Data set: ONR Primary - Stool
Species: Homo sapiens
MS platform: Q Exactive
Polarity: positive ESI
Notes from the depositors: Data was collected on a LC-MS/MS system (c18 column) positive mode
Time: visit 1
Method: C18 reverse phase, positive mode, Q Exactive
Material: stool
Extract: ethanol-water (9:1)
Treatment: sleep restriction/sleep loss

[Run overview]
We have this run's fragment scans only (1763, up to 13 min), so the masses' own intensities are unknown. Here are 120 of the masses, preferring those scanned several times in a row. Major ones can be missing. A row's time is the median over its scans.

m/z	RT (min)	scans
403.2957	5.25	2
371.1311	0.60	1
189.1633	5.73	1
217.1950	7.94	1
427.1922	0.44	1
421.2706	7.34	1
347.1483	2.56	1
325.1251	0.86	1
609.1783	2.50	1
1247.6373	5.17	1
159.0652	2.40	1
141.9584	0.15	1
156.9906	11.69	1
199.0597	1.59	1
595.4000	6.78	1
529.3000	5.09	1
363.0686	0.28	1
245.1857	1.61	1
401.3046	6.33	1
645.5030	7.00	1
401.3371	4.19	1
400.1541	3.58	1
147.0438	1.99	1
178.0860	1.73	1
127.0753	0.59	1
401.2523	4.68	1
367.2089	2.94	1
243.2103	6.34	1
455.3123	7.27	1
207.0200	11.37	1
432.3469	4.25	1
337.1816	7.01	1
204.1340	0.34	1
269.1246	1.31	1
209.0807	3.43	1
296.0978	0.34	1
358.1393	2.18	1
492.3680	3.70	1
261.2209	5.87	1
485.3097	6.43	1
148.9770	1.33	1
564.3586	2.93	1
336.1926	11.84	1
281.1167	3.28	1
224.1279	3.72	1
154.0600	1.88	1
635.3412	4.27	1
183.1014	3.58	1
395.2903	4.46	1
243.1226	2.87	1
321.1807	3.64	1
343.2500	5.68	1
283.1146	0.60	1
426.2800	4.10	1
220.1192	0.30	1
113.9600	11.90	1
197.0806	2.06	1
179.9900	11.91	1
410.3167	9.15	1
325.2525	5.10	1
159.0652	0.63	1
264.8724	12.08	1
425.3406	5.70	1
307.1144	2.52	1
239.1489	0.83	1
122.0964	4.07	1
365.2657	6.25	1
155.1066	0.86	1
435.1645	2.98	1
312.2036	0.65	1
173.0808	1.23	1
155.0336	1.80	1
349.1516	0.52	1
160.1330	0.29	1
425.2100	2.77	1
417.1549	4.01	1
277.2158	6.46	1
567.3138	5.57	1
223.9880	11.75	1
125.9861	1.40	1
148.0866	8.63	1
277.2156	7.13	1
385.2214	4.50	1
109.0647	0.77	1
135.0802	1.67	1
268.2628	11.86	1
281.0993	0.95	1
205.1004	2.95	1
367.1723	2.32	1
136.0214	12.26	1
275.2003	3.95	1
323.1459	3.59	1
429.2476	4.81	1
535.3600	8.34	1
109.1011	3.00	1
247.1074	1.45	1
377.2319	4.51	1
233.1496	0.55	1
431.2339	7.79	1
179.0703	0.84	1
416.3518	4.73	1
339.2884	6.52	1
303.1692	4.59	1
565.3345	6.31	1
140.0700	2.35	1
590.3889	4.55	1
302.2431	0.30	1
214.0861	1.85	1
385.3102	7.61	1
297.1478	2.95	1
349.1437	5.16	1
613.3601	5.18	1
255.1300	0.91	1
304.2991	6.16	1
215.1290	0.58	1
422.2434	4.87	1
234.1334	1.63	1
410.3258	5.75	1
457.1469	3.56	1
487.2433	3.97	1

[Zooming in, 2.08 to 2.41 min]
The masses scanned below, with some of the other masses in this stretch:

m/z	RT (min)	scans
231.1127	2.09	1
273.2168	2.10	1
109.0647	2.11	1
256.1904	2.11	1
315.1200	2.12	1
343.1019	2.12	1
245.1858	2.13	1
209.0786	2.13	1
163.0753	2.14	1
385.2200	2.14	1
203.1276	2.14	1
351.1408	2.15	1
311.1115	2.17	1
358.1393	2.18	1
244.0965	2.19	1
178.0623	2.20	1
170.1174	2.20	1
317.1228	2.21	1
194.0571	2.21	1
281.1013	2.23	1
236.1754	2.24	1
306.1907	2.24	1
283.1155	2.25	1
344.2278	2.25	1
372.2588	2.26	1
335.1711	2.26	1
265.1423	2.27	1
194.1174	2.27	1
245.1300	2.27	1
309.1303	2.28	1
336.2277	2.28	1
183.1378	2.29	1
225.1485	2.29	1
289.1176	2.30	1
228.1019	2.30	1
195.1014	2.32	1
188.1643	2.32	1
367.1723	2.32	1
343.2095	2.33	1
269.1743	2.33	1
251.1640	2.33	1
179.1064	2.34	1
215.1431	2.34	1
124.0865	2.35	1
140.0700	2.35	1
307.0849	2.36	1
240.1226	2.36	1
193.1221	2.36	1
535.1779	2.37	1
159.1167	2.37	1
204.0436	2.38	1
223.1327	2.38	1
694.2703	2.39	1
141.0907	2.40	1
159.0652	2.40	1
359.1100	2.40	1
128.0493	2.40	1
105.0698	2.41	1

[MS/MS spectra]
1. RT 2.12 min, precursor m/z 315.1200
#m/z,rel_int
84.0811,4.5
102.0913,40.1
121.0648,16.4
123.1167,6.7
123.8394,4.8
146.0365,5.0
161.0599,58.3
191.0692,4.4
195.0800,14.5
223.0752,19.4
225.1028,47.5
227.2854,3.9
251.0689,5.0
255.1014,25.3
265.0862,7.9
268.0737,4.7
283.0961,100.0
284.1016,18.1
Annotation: By mass alone: 123.1167 C9H15+, 121.0648 C8H9O+, 102.0913 C5H12NO+. Formula: undetermined. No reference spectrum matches.

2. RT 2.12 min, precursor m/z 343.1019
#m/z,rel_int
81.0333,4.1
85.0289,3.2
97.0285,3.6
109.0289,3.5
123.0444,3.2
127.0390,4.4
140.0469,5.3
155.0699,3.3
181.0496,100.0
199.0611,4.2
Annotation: Tentatively COc1cc(C(=O)OCC2OC(O)C(O)C(O)C2O)cc(OC)c1O or a related isomer (C15H20O10, [M+H-H2O]+). (p = 0.58).
Assigned peaks:
- 81.0333 C5H5O+
- 127.0390 C6H7O3+
- 181.0496 C9H9O4+

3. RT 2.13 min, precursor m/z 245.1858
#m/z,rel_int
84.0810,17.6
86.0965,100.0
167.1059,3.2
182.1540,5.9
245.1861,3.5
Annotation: Tentatively H-Leu-Ile-OH, CCC(C)C(NC(=O)C(N)CC(C)C)C(=O)O or a related isomer (C12H24N2O3, [M+H]+). (p = 0.55). Likely class: Carboxylic acids and derivatives.
Assigned peaks:
- 84.0810 C5H10N+
- 86.0965 C5H12N+
- 182.1540 C11H20NO+ loss of CH5NO2
- 245.1861 precursor

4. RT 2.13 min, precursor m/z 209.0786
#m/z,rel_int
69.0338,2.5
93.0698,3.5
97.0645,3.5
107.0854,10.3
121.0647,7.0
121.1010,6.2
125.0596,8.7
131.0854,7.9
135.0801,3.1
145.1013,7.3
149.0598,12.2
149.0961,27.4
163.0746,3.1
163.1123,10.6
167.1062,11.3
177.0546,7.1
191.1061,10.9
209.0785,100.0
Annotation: Tentative composition C9H14NaO4+.

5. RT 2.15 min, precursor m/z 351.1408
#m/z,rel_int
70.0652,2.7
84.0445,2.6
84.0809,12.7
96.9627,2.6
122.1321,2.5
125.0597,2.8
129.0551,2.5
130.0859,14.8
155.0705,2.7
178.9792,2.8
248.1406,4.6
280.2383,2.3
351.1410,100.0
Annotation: By mass alone: 155.0705 C8H11O3+, 129.0551 C6H9O3+, 125.0597 C7H9O2+, 84.0809 C5H10N+, 84.0445 C4H6NO+, 70.0652 C4H8N+. Formula: undetermined. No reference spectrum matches.

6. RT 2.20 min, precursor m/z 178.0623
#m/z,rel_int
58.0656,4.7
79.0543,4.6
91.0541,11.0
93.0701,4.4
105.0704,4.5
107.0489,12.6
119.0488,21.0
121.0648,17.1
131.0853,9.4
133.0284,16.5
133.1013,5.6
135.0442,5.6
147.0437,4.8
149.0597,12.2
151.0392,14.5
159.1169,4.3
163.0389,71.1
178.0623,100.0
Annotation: By mass alone: 121.0648 C8H9O+, 107.0489 C7H7O+, 105.0704 C8H9+, 79.0543 C6H7+, 58.0656 C3H8N+. Formula: undetermined. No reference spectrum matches. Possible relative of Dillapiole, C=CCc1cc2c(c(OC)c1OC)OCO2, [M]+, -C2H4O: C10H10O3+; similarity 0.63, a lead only.

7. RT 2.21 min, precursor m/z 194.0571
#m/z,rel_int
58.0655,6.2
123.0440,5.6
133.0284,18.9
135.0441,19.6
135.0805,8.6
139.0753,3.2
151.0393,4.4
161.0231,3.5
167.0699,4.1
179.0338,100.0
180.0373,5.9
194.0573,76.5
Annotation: Reads as calcium adduct ion (CaC4H14N2O4+). (p = 0.63)

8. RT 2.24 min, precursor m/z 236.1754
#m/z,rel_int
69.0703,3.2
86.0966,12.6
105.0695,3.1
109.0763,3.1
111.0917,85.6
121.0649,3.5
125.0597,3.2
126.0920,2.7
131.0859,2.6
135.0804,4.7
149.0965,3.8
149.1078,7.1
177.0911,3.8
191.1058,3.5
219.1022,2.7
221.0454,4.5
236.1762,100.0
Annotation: Composition C13H22N3O+; not identified further. (p = 0.99).
Assigned peaks:
- 86.0966 C5H12N+
- 111.0917 C6H11N2+
- 121.0649 C8H9O+
- 135.0804 C9H11O+
- 149.0965 C10H13O+ loss of C3H9N3
- 149.1078 C9H13N2+ loss of C4H9NO
- 236.1762 precursor

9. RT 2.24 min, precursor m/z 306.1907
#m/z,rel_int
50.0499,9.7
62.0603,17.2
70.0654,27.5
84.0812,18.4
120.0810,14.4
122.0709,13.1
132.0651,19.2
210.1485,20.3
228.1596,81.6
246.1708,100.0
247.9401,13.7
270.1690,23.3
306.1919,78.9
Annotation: Composition C14H28NO6+; not identified further. (p = 1.00).
Assigned peaks:
- 62.0603 C2H8NO+
- 70.0654 C4H8N+
- 84.0812 C5H10N+
- 120.0810 C8H10N+
- 132.0651 C5H10NO3+
- 210.1485 C12H20NO2+
- 228.1596 C12H22NO3+ loss of C2H6O3
- 246.1708 C12H24NO4+ loss of C2H4O2
- 270.1690 C14H24NO4+ loss of 2 H2O
- 306.1919 precursor

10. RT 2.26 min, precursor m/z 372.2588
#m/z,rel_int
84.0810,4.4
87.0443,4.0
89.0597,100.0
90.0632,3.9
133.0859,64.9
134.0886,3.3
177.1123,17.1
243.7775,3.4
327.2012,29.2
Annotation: Ion C16H38NO8+, likely [M+NH4]+ of C16H34O8; structure open. (p = 0.98).
Assigned peaks:
- 89.0597 C4H9O2+
- 133.0859 C6H13O3+
- 177.1123 C8H17O4+
- 327.2012 C14H31O8+ loss of C2H7N

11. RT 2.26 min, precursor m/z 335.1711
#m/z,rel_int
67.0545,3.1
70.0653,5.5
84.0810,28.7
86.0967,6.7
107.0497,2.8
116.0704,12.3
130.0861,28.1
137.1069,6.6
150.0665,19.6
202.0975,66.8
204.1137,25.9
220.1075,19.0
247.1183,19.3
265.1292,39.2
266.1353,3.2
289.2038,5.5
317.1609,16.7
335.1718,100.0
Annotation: C16H23N4O4+ fits the precursor's mass; [M+H]+ of C16H22N4O4. Structure not assigned.
Assigned peaks:
- 67.0545 C5H7+
- 70.0653 C4H8N+
- 84.0810 C5H10N+
- 86.0967 C5H12N+
- 107.0497 C7H7O+
- 116.0704 C5H10NO2+
- 130.0861 C6H12NO2+
- 137.1069 C8H13N2+
- 150.0665 C7H8N3O+
- 202.0975 C11H12N3O+
- 204.1137 C11H14N3O+
- 220.1075 C11H14N3O2+
- 247.1183 C12H15N4O2+ loss of C4H8O2
- 265.1292 C12H17N4O3+ loss of C4H6O
- 317.1609 C16H21N4O3+ loss of H2O
- 335.1718 precursor

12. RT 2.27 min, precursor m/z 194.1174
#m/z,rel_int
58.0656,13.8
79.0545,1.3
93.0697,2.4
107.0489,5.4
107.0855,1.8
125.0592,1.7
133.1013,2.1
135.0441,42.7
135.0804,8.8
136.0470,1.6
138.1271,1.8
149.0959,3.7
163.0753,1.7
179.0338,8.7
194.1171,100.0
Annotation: Ion C11H16NO2+, likely [M]+ of C11H16NO2; structure open. (p = 0.83).
Assigned peaks:
- 58.0656 C3H8N+
- 93.0697 C7H9+
- 107.0489 C7H7O+ loss of C4H9NO
- 107.0855 C8H11+ loss of C3H5NO2
- 133.1013 C10H13+ loss of CH3NO2
- 135.0441 C8H7O2+ loss of C3H9N
- 135.0804 C9H11O+ loss of C2H5NO
- 138.1271 C9H16N+ loss of C2O2
- 149.0959 C10H13O+ loss of CH3NO
- 163.0753 C10H11O2+ loss of CH5N
- 194.1171 precursor
Structure candidates for C11H16NO2 [M]+, most likely first:
- (4-carboxyphenyl)methyl-trimethylazanium, C[N+](C)(C)Cc1ccc(C(=O)O)cc1, p=0.50
- (3-carboxyphenyl)methyl-trimethylazanium, C[N+](C)(C)Cc1cccc(C(=O)O)c1, p=0.06
- none of these, p=0.44

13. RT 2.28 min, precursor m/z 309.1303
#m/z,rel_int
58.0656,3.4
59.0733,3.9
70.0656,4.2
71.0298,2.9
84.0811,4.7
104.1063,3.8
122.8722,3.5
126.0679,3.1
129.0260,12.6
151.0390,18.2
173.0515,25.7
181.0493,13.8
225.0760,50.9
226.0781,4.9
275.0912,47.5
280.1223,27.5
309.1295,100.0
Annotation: Tentative composition C14H22NaO6+. Another ion of the same compound would help confirm this.

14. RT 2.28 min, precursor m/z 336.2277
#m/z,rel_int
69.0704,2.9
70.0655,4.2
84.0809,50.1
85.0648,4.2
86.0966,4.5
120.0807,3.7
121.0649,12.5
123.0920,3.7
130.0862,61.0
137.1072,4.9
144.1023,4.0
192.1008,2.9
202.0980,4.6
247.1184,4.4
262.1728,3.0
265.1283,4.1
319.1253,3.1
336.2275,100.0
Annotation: Tentative composition C18H30N3O3+. A better scan would help confirm this. (p = 0.72).
Assigned peaks:
- 69.0704 C5H9+
- 70.0655 C4H8N+
- 84.0809 C5H10N+
- 85.0648 C5H9O+
- 86.0966 C5H12N+
- 120.0807 C8H10N+
- 121.0649 C8H9O+
- 123.0920 C7H11N2+
- 130.0862 C6H12NO2+
- 137.1072 C8H13N2+
- 144.1023 C7H14NO2+
- 336.2275 precursor

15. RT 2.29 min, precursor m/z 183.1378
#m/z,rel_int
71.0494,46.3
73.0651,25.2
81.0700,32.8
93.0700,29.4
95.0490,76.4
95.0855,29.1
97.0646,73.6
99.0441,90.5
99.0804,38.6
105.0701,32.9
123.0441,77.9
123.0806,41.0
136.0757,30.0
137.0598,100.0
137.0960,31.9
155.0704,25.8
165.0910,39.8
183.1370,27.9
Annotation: Composition C11H19O2+; not identified further. (p = 1.00).
Assigned peaks:
- 71.0494 C4H7O+
- 73.0651 C4H9O+
- 81.0700 C6H9+
- 93.0700 C7H9+ loss of C4H10O2
- 95.0490 C6H7O+ loss of C5H12O
- 95.0855 C7H11+ loss of C4H8O2
- 97.0646 C6H9O+ loss of C5H10O
- 99.0441 C5H7O2+ loss of C6H12
- 99.0804 C6H11O+ loss of C5H8O
- 105.0701 C8H9+
- 123.0806 C8H11O+ loss of C3H8O
- 137.0960 C9H13O+ loss of C2H6O
- 183.1370 precursor

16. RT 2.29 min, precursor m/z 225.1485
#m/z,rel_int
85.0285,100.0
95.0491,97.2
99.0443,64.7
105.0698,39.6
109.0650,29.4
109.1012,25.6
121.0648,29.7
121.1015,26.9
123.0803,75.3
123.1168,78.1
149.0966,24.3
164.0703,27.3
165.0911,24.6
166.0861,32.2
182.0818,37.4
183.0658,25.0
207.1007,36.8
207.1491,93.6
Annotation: By mass alone: 149.0966 C10H13O+, 123.1168 C9H15+, 123.0803 C8H11O+, 121.1015 C9H13+, 121.0648 C8H9O+, 109.1012 C8H13+, 109.0650 C7H9O+, 105.0698 C8H9+, 99.0443 C5H7O2+, 95.0491 C6H7O+, 85.0285 C4H5O2+. Formula: undetermined. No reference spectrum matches.

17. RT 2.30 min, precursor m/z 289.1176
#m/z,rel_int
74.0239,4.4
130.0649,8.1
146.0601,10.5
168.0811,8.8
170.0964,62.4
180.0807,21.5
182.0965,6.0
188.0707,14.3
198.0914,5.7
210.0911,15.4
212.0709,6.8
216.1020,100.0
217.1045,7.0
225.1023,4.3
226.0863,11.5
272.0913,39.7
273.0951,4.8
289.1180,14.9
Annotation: Tentatively O=C(O)CCC1NC(C(=O)O)Cc2c1[nH]c1ccccc21 (C15H16N2O4, [M+H]+). (p = 0.59).
Assigned peaks:
- 74.0239 C2H4NO2+
- 130.0649 C9H8N+
- 146.0601 C9H8NO+
- 168.0811 C12H10N+
- 170.0964 C12H12N+
- 180.0807 C13H10N+
- 182.0965 C13H12N+
- 188.0707 C11H10NO2+
- 198.0914 C13H12NO+ loss of C2H5NO3
- 210.0911 C14H12NO+ loss of CH5NO3
- 212.0709 C13H10NO2+ loss of C2H7NO2
- 216.1020 C13H14NO2+ loss of C2H3NO2
- 225.1023 C14H13N2O+ loss of CH2O2 + H2O
- 226.0863 C14H12NO2+ loss of CH5NO2
- 272.0913 C15H14NO4+ loss of NH3
- 289.1180 precursor
Structure candidates for C15H16N2O4 [M+H]+, most likely first:
- O=C(O)CCC1NC(C(=O)O)Cc2c1[nH]c1ccccc21, p=0.59
- O=C(O)CCC1(C(=O)O)NCCc2c1[nH]c1ccccc21, p=0.04
- none of these, p=0.37

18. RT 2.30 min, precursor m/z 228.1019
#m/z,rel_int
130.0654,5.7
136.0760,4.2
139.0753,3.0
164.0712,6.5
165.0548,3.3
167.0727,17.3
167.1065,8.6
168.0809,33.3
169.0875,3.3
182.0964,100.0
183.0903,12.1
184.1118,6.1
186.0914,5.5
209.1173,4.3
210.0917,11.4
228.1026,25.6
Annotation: Composition C14H14NO2+; not identified further. (p = 1.00).
Assigned peaks:
- 130.0654 C9H8N+ loss of C5H6O2
- 136.0760 C8H10NO+ loss of C6H4O
- 164.0712 C9H10NO2+ loss of C5H4
- 167.0727 C12H9N+•
- 168.0809 C12H10N+ loss of C2H4O2
- 182.0964 C13H12N+ loss of CH2O2
- 184.1118 C13H14N+ loss of CO2
- 186.0914 C12H12NO+ loss of C2H2O
- 210.0917 C14H12NO+ loss of H2O
- 228.1026 precursor

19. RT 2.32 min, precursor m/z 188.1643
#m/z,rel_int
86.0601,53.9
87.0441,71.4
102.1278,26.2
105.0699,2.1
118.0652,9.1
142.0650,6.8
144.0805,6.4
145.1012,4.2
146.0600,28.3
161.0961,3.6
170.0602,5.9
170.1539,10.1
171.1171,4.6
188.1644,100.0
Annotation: Tentatively 4-(hexylamino)butanoic acid, CCCCCCNCCCC(=O)O (C10H21NO2, [M+H]+). (p = 0.56).
Assigned peaks:
- 86.0601 C4H8NO+
- 87.0441 C4H7O2+
- 102.1278 C6H16N+ loss of C4H6O2
- 170.1539 C10H20NO+ loss of H2O
- 188.1644 precursor
Structure candidates for C10H21NO2 [M+H]+, most likely first:
- 4-(hexylamino)butanoic acid, CCCCCCNCCCC(=O)O, p=0.56
- none of these, p=0.44

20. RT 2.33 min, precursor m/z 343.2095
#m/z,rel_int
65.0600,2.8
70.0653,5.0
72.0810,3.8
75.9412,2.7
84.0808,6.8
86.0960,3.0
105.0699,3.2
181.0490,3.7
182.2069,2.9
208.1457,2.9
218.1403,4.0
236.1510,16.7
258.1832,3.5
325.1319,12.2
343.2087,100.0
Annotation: By mass alone: 105.0699 C8H9+, 86.0960 C5H12N+, 84.0808 C5H10N+, 72.0810 C4H10N+, 70.0653 C4H8N+. Formula: undetermined. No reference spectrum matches.

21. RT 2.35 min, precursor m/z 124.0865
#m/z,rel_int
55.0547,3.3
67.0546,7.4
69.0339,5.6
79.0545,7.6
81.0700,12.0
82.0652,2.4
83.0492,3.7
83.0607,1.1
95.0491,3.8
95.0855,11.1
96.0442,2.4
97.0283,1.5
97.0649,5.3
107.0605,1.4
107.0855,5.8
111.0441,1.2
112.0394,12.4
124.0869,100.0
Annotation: Ion C6H10N3+, likely [M+H]+ of C6H9N3; structure open.

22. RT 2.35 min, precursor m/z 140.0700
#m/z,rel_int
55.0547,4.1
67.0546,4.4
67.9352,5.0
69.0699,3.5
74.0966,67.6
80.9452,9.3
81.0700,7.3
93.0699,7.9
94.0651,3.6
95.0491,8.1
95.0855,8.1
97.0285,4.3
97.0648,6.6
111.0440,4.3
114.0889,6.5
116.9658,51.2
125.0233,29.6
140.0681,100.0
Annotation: Losses from the precursor: CH3NO to 95.0491. By mass alone: 111.0440 C6H7O2+, 97.0648 C6H9O+, 97.0285 C5H5O2+, 95.0491 C6H7O+, 94.0651 C6H8N+, 93.0699 C7H9+, 81.0700 C6H9+, 74.0966 C4H12N+, 69.0699 C5H9+, 67.0546 C5H7+, 55.0547 C4H7+. Formula: undetermined. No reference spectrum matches.

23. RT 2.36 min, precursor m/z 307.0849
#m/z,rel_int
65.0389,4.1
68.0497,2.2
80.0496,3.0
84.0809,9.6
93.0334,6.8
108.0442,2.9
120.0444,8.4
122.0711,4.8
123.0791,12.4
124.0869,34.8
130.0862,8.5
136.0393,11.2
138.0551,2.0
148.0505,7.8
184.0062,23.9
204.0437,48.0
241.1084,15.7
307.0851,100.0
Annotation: [M+H]+ of C13H14N4O3S, probably Cc1cc(C)nc(NS(=O)(=O)c2ccc(NC=O)cc2)n1. (p = 0.72).
Assigned peaks:
- 65.0389 C5H5+
- 68.0497 C4H6N+
- 80.0496 C5H6N+
- 84.0809 C5H10N+
- 93.0334 C6H5O+
- 108.0442 C6H6NO+
- 120.0444 C7H6NO+ (*c1ccc(NC=O)cc1)
- 122.0711 C6H8N3+ (*Nc1nc(C)cc(C)n1)
- 123.0791 C6H9N3+•
- 124.0869 C6H10N3+ (*Nc1nc(C)cc(C)n1)
- 136.0393 C7H6NO2+
- 138.0551 C7H8NO2+
- 148.0505 C7H6N3O+
- 184.0062 C7H6NO3S+ (*S(=O)(=O)c1ccc(NC=O)cc1)
- 204.0437 C6H10N3O3S+
- 241.1084 C13H13N4O+ loss of H2O2S
- 307.0851 precursor
Structure candidates for C13H14N4O3S [M+H]+, most likely first:
- Cc1cc(C)nc(NS(=O)(=O)c2ccc(NC=O)cc2)n1, p=0.72
- none of these, p=0.28

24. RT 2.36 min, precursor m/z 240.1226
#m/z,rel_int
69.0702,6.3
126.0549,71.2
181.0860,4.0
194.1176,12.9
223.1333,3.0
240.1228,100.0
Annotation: Ion C12H18NO4+, likely [M+H]+ of C12H17NO4; structure open. (p = 0.73).
Assigned peaks:
- 69.0702 C5H9+
- 126.0549 C6H8NO2+
- 181.0860 C10H13O3+ loss of C2H5NO
- 194.1176 C11H16NO2+ loss of CH2O2
- 240.1228 precursor
Structure candidates for C12H17NO4 [M+H]+, most likely first:
- 6-(3-hydroxy-2-methyl-4-oxo-1-pyridinyl)hexanoic acid, Cc1c(O)c(=O)ccn1CCCCCC(=O)O, p=0.18
- 6-(4-hydroxy-2-methyl-6-oxo-1-pyridinyl)hexanoic acid, Cc1cc(O)cc(=O)n1CCCCCC(=O)O, p=0.03
- none of these, p=0.79

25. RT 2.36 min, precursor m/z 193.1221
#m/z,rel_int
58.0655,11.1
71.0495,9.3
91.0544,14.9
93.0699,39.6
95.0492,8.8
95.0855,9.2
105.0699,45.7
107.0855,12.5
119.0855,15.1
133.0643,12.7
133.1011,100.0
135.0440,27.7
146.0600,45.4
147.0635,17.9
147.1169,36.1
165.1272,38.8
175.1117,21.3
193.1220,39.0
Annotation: Likely Jasmonic acid, CCC=CCC1C(=O)CCC1CC(=O)O or a close isomer (C12H18O3, [M+H-H2O]+). (p = 0.79).
Assigned peaks:
- 71.0495 C4H7O+
- 91.0544 C7H7+
- 93.0699 C7H9+
- 95.0492 C6H7O+ loss of C6H10O
- 95.0855 C7H11+ loss of C5H6O2
- 105.0699 C8H9+ loss of C4H8O2
- 107.0855 C8H11+ loss of C4H6O2
- 119.0855 C9H11+ loss of C3H6O2
- 133.0643 C9H9O+ loss of C3H8O
- 133.1011 C10H13+ loss of C2H4O2
- 135.0440 C8H7O2+ loss of C4H10
- 147.1169 C11H15+ loss of CH2O2
- 165.1272 C11H17O+ loss of CO
- 175.1117 C12H15O+ loss of H2O
- 193.1220 precursor
Structure candidates for C12H18O3 [M+H-H2O]+, most likely first:
- Jasmonic acid, CCC=CCC1C(=O)CCC1CC(=O)O, p=0.36
- none of these, p=0.64

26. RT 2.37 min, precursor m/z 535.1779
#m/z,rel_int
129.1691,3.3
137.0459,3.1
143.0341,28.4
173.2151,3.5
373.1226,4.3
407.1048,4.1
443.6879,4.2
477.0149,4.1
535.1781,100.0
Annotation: Tentative composition C24H32NaO12+. A better scan would help confirm this. (p = 0.89).
Assigned peaks:
- 143.0341 C6H7O4+
- 535.1781 precursor

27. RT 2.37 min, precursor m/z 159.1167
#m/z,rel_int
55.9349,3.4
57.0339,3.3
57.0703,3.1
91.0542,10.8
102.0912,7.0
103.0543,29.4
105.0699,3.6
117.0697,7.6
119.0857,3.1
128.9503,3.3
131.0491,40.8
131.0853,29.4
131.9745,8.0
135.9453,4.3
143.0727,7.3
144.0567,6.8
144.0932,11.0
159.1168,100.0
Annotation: Tentative composition C12H15+. (p = 0.61).
Assigned peaks:
- 57.0703 C4H9+
- 91.0542 C7H7+ loss of C5H8
- 103.0543 C8H7+ loss of C4H8
- 105.0699 C8H9+ loss of C4H6
- 117.0697 C9H9+ loss of C3H6
- 119.0857 C9H11+ loss of C3H4
- 131.0853 C10H11+ loss of C2H4
- 144.0932 C11H12+•
- 159.1168 precursor

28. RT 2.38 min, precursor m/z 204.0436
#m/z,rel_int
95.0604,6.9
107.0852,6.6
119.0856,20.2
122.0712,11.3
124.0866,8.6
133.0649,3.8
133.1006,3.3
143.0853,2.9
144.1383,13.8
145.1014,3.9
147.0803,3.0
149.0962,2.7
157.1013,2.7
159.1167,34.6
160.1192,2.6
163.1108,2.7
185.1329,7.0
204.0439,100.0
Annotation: Composition C6H10N3O3S+; not identified further. A better scan would help confirm this.

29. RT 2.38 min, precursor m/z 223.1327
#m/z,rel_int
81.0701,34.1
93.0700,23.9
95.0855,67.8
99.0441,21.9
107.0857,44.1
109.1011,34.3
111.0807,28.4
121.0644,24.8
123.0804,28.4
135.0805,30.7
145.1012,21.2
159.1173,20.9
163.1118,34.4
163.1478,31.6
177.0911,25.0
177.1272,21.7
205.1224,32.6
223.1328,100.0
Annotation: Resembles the [M+H-H2O]+ spectrum of 2-(6-hydroxy-6-methyloctyl)-2H-furan-5-one (CCC(C)(O)CCCCCC1C=CC(=O)O1, m/z 209.1536); the precursor differs by +O -H2. (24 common, 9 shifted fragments) Ion formula C13H19O3+. The scaffold is a hypothesis.
Assigned peaks:
- 81.0701 C6H9+
- 93.0700 C7H9+
- 95.0855 C7H11+
- 99.0441 C5H7O2+
- 107.0857 C8H11+
- 109.1011 C8H13+
- 111.0807 C7H11O+
- 121.0644 C8H9O+
- 123.0804 C8H11O+
- 135.0805 C9H11O+ loss of C4H8O2
- 145.1012 C11H13+ loss of C2H6O3
- 163.1118 C11H15O+ loss of C2H4O2
- 177.1272 C12H17O+ loss of CH2O2
- 205.1224 C13H17O2+ loss of H2O
- 223.1328 precursor

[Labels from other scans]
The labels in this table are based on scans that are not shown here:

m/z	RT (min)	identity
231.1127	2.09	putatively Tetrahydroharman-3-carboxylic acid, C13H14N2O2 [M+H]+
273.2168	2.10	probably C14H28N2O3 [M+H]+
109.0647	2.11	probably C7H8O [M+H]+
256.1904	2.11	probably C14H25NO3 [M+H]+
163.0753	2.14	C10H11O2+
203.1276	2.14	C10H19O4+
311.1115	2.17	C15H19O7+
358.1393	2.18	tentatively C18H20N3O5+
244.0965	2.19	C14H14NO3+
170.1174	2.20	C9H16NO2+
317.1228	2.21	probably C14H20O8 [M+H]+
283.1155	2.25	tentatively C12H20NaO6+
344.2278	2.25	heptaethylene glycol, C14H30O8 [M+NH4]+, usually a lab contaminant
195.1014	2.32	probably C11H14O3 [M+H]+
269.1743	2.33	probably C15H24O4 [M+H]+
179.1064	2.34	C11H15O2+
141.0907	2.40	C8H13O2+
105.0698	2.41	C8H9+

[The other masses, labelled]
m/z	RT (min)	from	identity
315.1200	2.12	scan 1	not assigned
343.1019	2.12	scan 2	tentatively COc1cc(C(=O)OCC2OC(O)C(O)C(O)C2O)cc(OC)c1O or an isomer, C15H20O10 [M+H-H2O]+
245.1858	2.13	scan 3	tentatively H-Leu-Ile-OH or an isomer, C12H24N2O3 [M+H]+
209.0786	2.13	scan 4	tentatively C9H14NaO4+
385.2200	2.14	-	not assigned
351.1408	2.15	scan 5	not assigned
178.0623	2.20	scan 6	not assigned
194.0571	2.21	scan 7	probably a calcium adduct ion
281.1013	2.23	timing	probably [M+H-2H2O]+ of the molecule that gives 317.1228 (C14H20O8)
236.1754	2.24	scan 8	C13H22N3O+
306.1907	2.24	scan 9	C14H28NO6+
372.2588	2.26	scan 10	probably C16H34O8 [M+NH4]+
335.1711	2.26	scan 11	probably C16H22N4O4 [M+H]+
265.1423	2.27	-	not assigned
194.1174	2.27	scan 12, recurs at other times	probably C11H16NO2 [M]+ (perhaps background, or a peak's tail)
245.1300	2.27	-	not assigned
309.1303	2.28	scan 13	tentatively C14H22NaO6+
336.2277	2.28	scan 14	tentatively C18H30N3O3+
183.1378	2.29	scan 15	C11H19O2+
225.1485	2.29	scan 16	not assigned
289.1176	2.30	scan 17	tentatively O=C(O)CCC1NC(C(=O)O)Cc2c1[nH]c1ccccc21, C15H16N2O4 [M+H]+
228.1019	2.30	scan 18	C14H14NO2+
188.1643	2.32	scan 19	tentatively 4-(hexylamino)butanoic acid, C10H21NO2 [M+H]+
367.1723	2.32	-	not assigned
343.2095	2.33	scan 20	not assigned
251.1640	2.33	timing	probably [M+H-H2O]+ of the molecule that gives 269.1743 (C15H24O4)
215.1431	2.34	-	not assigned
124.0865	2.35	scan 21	probably C6H9N3 [M+H]+
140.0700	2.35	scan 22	not assigned
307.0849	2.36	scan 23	likely Cc1cc(C)nc(NS(=O)(=O)c2ccc(NC=O)cc2)n1, C13H14N4O3S [M+H]+
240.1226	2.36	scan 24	probably C12H17NO4 [M+H]+
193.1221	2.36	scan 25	likely Jasmonic acid or an isomer, C12H18O3 [M+H-H2O]+
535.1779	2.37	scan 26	tentatively C24H32NaO12+
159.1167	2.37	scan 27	tentatively C12H15+
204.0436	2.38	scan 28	probably C6H10N3O3S+
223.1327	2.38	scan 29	C13H19O3+
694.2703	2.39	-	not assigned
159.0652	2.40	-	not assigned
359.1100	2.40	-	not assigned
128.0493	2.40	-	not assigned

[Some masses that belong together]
- At 2.21 min, 2 masses probably come from one molecule, C14H20O8: 317.1228 [M+H]+ and 281.1013 [M+H-2H2O]+.
- At 2.33 min, 2 masses probably come from one molecule, C15H24O4: 269.1743 [M+H]+ and 251.1640 [M+H-H2O]+.